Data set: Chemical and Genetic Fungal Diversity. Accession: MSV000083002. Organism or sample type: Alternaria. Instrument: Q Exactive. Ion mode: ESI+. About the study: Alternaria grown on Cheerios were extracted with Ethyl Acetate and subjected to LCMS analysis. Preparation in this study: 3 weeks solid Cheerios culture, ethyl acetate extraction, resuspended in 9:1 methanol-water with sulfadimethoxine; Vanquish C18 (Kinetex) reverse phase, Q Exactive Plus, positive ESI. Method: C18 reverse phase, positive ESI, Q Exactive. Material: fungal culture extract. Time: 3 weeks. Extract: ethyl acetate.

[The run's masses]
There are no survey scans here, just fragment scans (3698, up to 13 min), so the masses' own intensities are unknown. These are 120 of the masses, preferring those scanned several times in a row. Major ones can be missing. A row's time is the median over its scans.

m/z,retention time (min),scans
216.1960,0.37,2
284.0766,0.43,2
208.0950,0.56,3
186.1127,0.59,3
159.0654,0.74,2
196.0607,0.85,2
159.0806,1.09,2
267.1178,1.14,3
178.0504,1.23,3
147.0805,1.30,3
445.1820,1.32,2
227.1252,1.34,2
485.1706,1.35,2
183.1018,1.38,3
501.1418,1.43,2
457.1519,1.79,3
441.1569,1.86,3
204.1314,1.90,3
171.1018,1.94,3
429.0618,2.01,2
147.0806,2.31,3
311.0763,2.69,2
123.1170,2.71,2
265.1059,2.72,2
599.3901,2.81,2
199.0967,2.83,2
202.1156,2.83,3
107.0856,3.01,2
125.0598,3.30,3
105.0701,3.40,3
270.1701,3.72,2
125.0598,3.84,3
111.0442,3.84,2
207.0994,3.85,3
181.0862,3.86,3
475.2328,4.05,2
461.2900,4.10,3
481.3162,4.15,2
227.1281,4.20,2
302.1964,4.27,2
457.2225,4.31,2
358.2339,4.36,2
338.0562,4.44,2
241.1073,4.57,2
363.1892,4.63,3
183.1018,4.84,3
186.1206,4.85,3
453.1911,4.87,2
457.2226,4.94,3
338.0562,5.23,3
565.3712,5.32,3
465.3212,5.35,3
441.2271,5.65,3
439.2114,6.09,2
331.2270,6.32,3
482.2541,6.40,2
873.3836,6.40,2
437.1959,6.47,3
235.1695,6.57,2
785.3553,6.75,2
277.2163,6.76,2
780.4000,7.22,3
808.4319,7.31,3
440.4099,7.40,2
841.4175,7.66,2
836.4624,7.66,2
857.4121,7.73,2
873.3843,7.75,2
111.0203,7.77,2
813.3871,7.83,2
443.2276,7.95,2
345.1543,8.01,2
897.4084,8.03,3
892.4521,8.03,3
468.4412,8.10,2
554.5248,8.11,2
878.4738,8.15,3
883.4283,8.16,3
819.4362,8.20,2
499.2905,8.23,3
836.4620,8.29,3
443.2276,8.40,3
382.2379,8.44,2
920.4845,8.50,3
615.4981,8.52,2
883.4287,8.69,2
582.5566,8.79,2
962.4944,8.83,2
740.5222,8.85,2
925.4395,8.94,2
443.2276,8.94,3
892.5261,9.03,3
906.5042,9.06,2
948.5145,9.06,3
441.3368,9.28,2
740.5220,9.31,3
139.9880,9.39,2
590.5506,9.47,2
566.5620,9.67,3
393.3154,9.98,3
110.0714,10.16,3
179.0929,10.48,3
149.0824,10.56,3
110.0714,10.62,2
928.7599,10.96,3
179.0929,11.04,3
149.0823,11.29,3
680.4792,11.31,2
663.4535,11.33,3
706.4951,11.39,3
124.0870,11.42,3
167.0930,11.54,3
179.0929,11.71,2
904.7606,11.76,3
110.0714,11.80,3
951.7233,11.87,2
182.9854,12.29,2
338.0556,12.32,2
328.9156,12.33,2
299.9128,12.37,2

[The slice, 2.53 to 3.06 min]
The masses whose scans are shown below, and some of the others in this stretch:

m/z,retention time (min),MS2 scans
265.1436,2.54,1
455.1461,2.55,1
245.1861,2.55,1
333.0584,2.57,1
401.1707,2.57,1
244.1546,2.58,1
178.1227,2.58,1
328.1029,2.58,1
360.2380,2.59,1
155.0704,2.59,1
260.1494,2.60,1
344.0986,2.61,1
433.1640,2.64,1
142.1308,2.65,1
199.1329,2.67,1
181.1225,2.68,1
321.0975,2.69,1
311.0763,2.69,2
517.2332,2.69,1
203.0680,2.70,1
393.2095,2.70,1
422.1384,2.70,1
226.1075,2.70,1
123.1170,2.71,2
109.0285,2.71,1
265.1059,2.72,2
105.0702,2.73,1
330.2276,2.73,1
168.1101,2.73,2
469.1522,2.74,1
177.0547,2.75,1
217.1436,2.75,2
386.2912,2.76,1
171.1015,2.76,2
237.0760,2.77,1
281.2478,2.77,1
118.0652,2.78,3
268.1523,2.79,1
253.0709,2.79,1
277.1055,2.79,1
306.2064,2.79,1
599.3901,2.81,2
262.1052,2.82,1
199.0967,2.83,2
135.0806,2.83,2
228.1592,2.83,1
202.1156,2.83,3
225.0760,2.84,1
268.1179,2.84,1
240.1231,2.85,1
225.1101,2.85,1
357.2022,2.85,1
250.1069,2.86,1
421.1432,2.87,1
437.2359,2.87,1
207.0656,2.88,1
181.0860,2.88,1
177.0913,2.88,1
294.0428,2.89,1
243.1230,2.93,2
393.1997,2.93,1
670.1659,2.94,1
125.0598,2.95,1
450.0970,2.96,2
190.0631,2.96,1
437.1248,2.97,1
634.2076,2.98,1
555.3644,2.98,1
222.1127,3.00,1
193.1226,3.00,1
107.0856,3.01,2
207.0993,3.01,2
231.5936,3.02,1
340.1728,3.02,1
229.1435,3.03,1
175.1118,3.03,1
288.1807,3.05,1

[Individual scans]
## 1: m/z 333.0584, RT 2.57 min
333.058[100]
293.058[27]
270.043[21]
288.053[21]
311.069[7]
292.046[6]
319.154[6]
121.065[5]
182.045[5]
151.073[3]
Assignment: Best ion formula, uncertain: C14H14NaO8+. Another ion of the same compound would help confirm this.

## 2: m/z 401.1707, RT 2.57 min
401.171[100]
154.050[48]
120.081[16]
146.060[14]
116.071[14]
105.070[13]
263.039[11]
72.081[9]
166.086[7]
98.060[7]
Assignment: Peaks explained: 154.050 C7H8NO3+, 146.060 C9H8NO+, 120.081 C8H10N+, 116.071 C5H10NO2+. Ion C21H25N2O6+, likely [M+H]+ of C21H24N2O6; structure open. Estimated probability 0.78.

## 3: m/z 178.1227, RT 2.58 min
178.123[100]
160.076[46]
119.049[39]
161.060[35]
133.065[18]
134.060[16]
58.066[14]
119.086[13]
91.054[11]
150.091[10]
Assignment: Precursor loses C2H4 to 150.091, C2H7N to 133.065, C3H9N to 119.049. Fragments: 134.060 C8H8NO+, 133.065 C9H9O+, 119.086 C9H11+, 119.049 C8H7O+. Ion formula C11H16NO+; adduct and structure open. Estimated probability 0.96.
Ranked candidates for C11H16NO [M]+:
(2-formylphenyl)methyl-trimethylazanium, C[N+](C)(C)Cc1ccccc1C=O (0.25)
trimethyl(phenacyl)azanium, C[N+](C)(C)CC(=O)c1ccccc1 (0.04)
(3-formylphenyl)methyl-trimethylazanium, C[N+](C)(C)Cc1cccc(C=O)c1 (0.03)
not listed (0.68)

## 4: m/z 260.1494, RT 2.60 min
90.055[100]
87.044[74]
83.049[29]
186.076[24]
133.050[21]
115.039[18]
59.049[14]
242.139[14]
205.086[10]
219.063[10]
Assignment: Ion formula C12H22NO5+; adduct and structure open. Estimated probability 0.99. Likely class: Carboxylic acids and derivatives.

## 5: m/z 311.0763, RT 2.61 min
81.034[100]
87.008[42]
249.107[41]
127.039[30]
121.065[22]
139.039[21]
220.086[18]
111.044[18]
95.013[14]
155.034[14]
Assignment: Ion C14H15O8+, likely [M+H]+ of C14H14O8; structure open. Estimated probability 0.75.

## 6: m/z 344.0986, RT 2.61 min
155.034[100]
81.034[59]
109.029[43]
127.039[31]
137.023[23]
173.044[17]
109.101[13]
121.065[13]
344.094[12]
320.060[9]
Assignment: Fragments: 155.034 C7H7O4+, 81.034 C5H5O+. Ion C14H18NO9+, likely [M+NH4]+ of C14H14O9; structure open. Estimated probability 0.88.

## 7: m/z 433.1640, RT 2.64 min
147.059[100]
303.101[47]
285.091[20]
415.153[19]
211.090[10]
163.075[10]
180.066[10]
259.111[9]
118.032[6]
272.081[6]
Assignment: Precursor loses H2O to 415.153. Best ion formula, uncertain: C18H29N2O8S+. Another ion of the same compound would help confirm this. Estimated probability 0.69.

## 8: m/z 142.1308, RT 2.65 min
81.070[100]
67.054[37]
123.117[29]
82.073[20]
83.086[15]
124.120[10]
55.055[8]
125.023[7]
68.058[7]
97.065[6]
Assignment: Ion C9H17O+, likely [M+H]+ of C9H16O; structure open. What was isolated is the M+1 isotope of that ion. Estimated probability 0.87.

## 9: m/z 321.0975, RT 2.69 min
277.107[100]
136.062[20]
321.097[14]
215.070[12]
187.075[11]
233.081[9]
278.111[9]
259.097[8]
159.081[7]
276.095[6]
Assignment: Precursor loses CO2 to 277.107. Ion formula C16H17O7+; adduct and structure open. A better scan would help confirm this. Estimated probability 0.93.
Ranked candidates for C16H16O7 [M+H]+:
Dactylariol, COc1cc(O)c2c(c1)C(=O)C1=C(CC(O)C(C)(O)C1O)C2=O (0.11)
not listed (0.89)

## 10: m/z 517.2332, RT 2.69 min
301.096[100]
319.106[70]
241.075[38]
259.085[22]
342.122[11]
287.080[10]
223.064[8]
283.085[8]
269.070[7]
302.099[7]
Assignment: Tentative formulas, best first: C22H37N4O8S+ 0.16.

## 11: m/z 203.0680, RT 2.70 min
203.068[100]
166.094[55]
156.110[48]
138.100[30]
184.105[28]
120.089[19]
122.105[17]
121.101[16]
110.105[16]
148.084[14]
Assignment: Best ion formula, uncertain: C10H12NaO3+. Some main peaks are unassigned, so the spectrum may be mixed.

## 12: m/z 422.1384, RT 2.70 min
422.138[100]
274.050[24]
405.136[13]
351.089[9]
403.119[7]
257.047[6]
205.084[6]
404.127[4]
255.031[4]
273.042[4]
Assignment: Probably not a sample metabolite as such: iron adduct ion, FeC17H33NO5Cl+. Estimated probability 0.76.

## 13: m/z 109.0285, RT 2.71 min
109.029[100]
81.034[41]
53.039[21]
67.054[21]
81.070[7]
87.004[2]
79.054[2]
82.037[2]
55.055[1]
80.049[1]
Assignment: Precursor loses CO to 81.034. Tentatively 5-Hydroxymethyl-2-furancarboxaldehyde, O=Cc1ccc(CO)o1 (C6H6O3, [M+H-H2O]+). Estimated probability 0.54.
Ranked candidates:
5-Hydroxymethyl-2-furancarboxaldehyde, O=Cc1ccc(CO)o1 as [M+H-H2O]+ (0.54)
1,4-benzoquinone, O=C1C=CC(=O)C=C1 as [M+H]+ (0.04)
not listed (0.42)

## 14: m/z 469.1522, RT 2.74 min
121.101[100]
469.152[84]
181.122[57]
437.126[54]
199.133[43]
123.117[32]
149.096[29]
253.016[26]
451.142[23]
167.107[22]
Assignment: Precursor loses H2O to 451.142, CH4O to 437.126. Small ions: 167.107 C10H15O2+, 149.096 C10H13O+, 123.117 C9H15+. Tentative formulas, best first: C24H26N2O6P+ 0.17.

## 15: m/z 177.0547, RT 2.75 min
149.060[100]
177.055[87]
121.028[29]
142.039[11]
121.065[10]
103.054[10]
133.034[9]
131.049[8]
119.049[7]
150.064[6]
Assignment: Assigned ions: 149.060 C9H9O2+, 121.065 C8H9O+, 121.028 C7H5O2+. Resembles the [M+H]+ spectrum of Plumbagin (CC1=CC(=O)c2c(O)cccc2C1=O, m/z 189.0546); the precursor differs by -C. (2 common, 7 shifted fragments) Likely C10H8O3, observed as [M+H]+. The formula is firmer than the structure.

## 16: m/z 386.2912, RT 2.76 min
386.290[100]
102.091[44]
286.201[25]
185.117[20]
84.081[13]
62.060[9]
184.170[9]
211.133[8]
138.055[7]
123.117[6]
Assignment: Small ions: 138.055 C7H8NO2+, 123.117 C9H15+, 102.091 C5H12NO+, 84.081 C5H10N+, 62.060 C2H8NO+. Tentative formulas, best first: C21H40NO5+ 0.45.

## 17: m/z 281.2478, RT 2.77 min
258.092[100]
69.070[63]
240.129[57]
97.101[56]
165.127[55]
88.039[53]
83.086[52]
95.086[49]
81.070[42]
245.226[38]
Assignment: Precursor loses 2 H2O to 245.226. Ion formula C18H33O2+; adduct and structure open. Estimated probability 1.00.

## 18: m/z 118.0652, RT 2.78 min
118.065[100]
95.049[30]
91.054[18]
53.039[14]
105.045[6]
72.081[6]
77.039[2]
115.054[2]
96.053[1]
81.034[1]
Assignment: Precursor loses HCN to 91.054. Assigned product ions: 91.054 C7H7+, 53.039 C4H5+. Best ion formula, uncertain: C8H8N+.

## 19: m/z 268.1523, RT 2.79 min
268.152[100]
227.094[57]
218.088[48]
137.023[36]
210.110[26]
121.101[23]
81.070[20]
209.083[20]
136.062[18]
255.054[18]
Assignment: Ion formula C12H23NNaO4+; adduct and structure open. Another ion of the same compound would help confirm this.

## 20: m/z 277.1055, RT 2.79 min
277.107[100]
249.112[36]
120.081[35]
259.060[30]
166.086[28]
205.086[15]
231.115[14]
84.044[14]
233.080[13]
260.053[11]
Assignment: Small ions: 166.086 C9H12NO2+, 120.081 C8H10N+, 84.044 C4H6NO+.

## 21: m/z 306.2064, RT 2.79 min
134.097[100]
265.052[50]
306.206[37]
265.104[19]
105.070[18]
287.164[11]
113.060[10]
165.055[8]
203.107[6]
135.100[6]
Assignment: Ion C18H28NO3+, likely [M+H]+ of C18H27NO3; structure open. Estimated probability 0.75.

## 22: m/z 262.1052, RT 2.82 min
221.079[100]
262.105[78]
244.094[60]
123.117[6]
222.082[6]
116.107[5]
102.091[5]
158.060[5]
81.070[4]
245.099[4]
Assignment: Precursor loses H2O to 244.094. Ion C12H17NNaO4+, likely [M+Na]+ of C12H17NO4; structure open. Another ion of the same compound would help confirm this. Estimated probability 0.90.

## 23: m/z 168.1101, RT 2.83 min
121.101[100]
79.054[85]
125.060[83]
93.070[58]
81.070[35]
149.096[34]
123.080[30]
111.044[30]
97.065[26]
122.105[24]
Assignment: Ion formula C10H15O2+; adduct and structure open. What was isolated is the M+1 isotope of that ion. Estimated probability 0.98.

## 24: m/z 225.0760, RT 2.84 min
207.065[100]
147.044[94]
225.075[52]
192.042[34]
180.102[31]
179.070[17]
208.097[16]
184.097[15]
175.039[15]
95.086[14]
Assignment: Ion C11H13O5+, likely [M+H]+ of C11H12O5; structure open. Estimated probability 0.99.

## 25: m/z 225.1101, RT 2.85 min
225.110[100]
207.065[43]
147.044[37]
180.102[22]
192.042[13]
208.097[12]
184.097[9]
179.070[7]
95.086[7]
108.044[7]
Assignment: Best ion formula, uncertain: C10H18NaO4+. Another ion of the same compound would help confirm this. Some main peaks are unassigned, so the spectrum may be mixed.

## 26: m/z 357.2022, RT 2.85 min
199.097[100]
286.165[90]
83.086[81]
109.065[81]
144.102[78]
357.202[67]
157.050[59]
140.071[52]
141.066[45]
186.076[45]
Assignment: Best ion formula, uncertain: C17H29N2O6+. Estimated probability 0.77.

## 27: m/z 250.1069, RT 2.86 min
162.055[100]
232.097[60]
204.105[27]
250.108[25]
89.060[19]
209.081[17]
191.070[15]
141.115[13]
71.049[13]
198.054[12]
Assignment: Fragments: 232.097 C13H14NO3+, 162.055 C9H8NO2+. Ion formula C13H16NO4+; adduct and structure open. Estimated probability 0.99.

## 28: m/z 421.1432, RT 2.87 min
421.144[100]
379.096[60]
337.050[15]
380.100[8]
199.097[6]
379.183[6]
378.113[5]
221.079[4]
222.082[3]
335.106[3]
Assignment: Precursor loses C3H6 to 379.096. Tentative formulas, best first: C20H25N2O6S+ 0.40; C14H26N2NaO11+ 0.38.

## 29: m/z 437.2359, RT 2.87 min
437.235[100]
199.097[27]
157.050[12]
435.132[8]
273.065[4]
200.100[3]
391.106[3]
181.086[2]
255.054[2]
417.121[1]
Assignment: Likely Nonaethylene glycol, OCCOCCOCCOCCOCCOCCOCCOCCOCCO (C18H38O10, [M+Na]+). Another ion of the same compound would help confirm this. Estimated probability 0.80.

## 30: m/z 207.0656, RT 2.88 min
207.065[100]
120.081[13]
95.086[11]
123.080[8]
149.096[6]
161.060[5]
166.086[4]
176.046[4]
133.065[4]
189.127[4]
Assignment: Appears at about the same time as scan 24, and together they fit one molecule, C11H12O5, as [M+H]+ there and [M+H-H2O]+ here. Going by this scan only: Precursor loses CH2O2 to 161.060, C2H2O3 to 133.065.

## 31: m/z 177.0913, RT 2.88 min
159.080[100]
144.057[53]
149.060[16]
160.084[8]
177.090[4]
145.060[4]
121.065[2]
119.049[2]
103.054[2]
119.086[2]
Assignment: Ion formula C11H13O2+; adduct and structure open. Estimated probability 1.00.

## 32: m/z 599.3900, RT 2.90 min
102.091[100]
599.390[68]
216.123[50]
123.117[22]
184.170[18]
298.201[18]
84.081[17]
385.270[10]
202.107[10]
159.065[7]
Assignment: Small ions: 159.065 C7H11O4+, 123.117 C9H15+, 102.091 C5H12NO+, 84.081 C5H10N+. Tentative formulas, best first: C31H55N2O9+ 0.59.

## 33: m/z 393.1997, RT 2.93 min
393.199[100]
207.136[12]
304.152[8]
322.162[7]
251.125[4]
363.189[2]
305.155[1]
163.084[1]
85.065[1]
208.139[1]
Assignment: Precursor loses CH2O to 363.189. Assigned product ions: 363.189 C17H28N2NaO5+, 322.162 C15H25NNaO5+, 304.152 C15H23NNaO4+, 251.125 C12H20NaO4+, 207.136 C11H20NaO2+, 163.084 C7H12N2NaO+. Best ion formula, uncertain: C18H30N2NaO6+. Estimated probability 0.82.

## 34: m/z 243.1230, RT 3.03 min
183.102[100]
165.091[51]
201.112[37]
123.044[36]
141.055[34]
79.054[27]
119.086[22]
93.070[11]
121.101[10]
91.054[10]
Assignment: Assigned product ions: 201.112 C10H17O4+, 183.102 C10H15O3+, 165.091 C10H13O2+. Ion formula C12H19O5+; adduct and structure open. Estimated probability 1.00.

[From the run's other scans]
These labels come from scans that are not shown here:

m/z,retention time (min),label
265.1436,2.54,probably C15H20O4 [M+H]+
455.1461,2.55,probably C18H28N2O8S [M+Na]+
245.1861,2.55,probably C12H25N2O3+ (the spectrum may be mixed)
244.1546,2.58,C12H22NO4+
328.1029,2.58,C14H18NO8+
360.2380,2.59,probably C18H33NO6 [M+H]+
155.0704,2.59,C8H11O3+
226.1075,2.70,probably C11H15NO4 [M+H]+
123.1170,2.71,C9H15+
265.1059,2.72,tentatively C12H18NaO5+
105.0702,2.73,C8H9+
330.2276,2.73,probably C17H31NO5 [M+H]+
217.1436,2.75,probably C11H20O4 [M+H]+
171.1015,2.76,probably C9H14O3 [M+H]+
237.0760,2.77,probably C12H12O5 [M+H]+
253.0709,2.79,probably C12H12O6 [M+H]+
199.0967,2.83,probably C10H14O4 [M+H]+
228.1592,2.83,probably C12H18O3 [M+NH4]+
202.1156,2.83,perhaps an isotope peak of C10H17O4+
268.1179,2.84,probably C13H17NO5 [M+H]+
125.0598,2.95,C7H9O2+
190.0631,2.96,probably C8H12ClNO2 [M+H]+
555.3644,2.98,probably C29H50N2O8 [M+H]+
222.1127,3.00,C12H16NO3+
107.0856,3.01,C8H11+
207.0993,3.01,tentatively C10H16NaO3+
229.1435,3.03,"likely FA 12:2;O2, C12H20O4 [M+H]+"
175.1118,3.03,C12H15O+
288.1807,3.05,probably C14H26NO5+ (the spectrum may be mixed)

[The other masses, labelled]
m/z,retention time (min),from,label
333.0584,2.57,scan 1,tentatively C14H14NaO8+
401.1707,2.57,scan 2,probably C21H24N2O6 [M+H]+
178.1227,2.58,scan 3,C11H16NO+
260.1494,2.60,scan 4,C12H22NO5+
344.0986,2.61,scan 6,probably C14H14O9 [M+NH4]+
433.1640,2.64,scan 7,tentatively C18H29N2O8S+
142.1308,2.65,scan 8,perhaps an isotope peak of C9H17O+
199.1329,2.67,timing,probably [M+H-H2O]+ of the molecule that gives 217.1436 (C11H20O4)
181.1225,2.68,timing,probably [M+H-2H2O]+ of the molecule that gives 217.1436 (C11H20O4)
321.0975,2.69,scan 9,probably C16H17O7+
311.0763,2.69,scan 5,probably C14H14O8 [M+H]+
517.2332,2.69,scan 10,not assigned
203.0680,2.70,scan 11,tentatively C10H12NaO3+ (the spectrum may be mixed)
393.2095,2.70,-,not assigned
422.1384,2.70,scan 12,probably an iron adduct ion
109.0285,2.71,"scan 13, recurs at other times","tentatively 5-Hydroxymethyl-2-furancarboxaldehyde, C6H6O3 [M+H-H2O]+ (perhaps background, or a peak's tail)"
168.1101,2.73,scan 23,perhaps an isotope peak of C10H15O2+
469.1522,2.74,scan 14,not assigned
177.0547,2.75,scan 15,probably C10H8O3 [M+H]+
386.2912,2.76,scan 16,not assigned
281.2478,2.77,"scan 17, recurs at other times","C18H33O2+ (perhaps background, or a peak's tail)"
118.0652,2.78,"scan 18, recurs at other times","tentatively C8H8N+ (perhaps background, or a peak's tail)"
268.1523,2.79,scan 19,probably C12H23NNaO4+
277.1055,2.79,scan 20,not assigned
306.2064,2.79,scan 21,probably C18H27NO3 [M+H]+
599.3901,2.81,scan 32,not assigned
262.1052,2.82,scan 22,probably C12H17NO4 [M+Na]+
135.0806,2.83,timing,probably [M+H-2H2O]+ of the molecule that gives 171.1015 (C9H14O3)
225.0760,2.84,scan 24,probably C11H12O5 [M+H]+
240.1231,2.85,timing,probably [M+H]+ of the molecule that gives 262.1052 (C12H17NO4)
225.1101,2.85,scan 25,tentatively C10H18NaO4+ (the spectrum may be mixed)
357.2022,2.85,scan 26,tentatively C17H29N2O6+
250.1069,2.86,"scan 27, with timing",probably [M+H-H2O]+ of the molecule that gives 268.1179 (C13H17NO5)
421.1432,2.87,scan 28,not assigned
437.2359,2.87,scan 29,"likely Nonaethylene glycol, C18H38O10 [M+Na]+, usually a lab contaminant"
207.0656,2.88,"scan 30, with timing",probably [M+H-H2O]+ of the molecule that gives 225.0760 (C11H12O5)
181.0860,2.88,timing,probably [M+H-H2O]+ of the molecule that gives 199.0967 (C10H14O4)
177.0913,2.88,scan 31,C11H13O2+
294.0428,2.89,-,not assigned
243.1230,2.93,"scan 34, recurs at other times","C12H19O5+ (perhaps background, or a peak's tail)"
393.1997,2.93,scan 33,tentatively C18H30N2NaO6+
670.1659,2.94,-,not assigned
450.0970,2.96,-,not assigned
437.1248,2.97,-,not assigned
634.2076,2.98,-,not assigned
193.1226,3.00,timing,probably [M+H-2H2O]+ of the molecule that gives 229.1435 (likely FA 12:2;O2)
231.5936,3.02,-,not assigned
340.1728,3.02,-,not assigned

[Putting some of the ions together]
- At 2.75 min, 3 masses probably come from one molecule, C11H20O4: 217.1436 [M+H]+, 199.1329 [M+H-H2O]+ and 181.1225 [M+H-2H2O]+.
- At 2.76 min, 2 masses probably come from one molecule, C9H14O3: 171.1015 [M+H]+ and 135.0806 [M+H-2H2O]+.
- At 2.82 min, 2 masses probably come from one molecule, C12H17NO4: 262.1052 [M+Na]+ and 240.1231 [M+H]+.
- At 2.83 min, 2 masses probably come from one molecule, C10H14O4: 199.0967 [M+H]+ and 181.0860 [M+H-H2O]+.
- At 2.84 min, 2 masses probably come from one molecule, C11H12O5: 225.0760 [M+H]+ and 207.0656 [M+H-H2O]+.
- At 2.84 min, 2 masses probably come from one molecule, C13H17NO5: 268.1179 [M+H]+ and 250.1069 [M+H-H2O]+.
- At 3.03 min, 2 masses probably come from one molecule, likely FA 12:2;O2 (C12H20O4): 229.1435 [M+H]+ and 193.1226 [M+H-2H2O]+.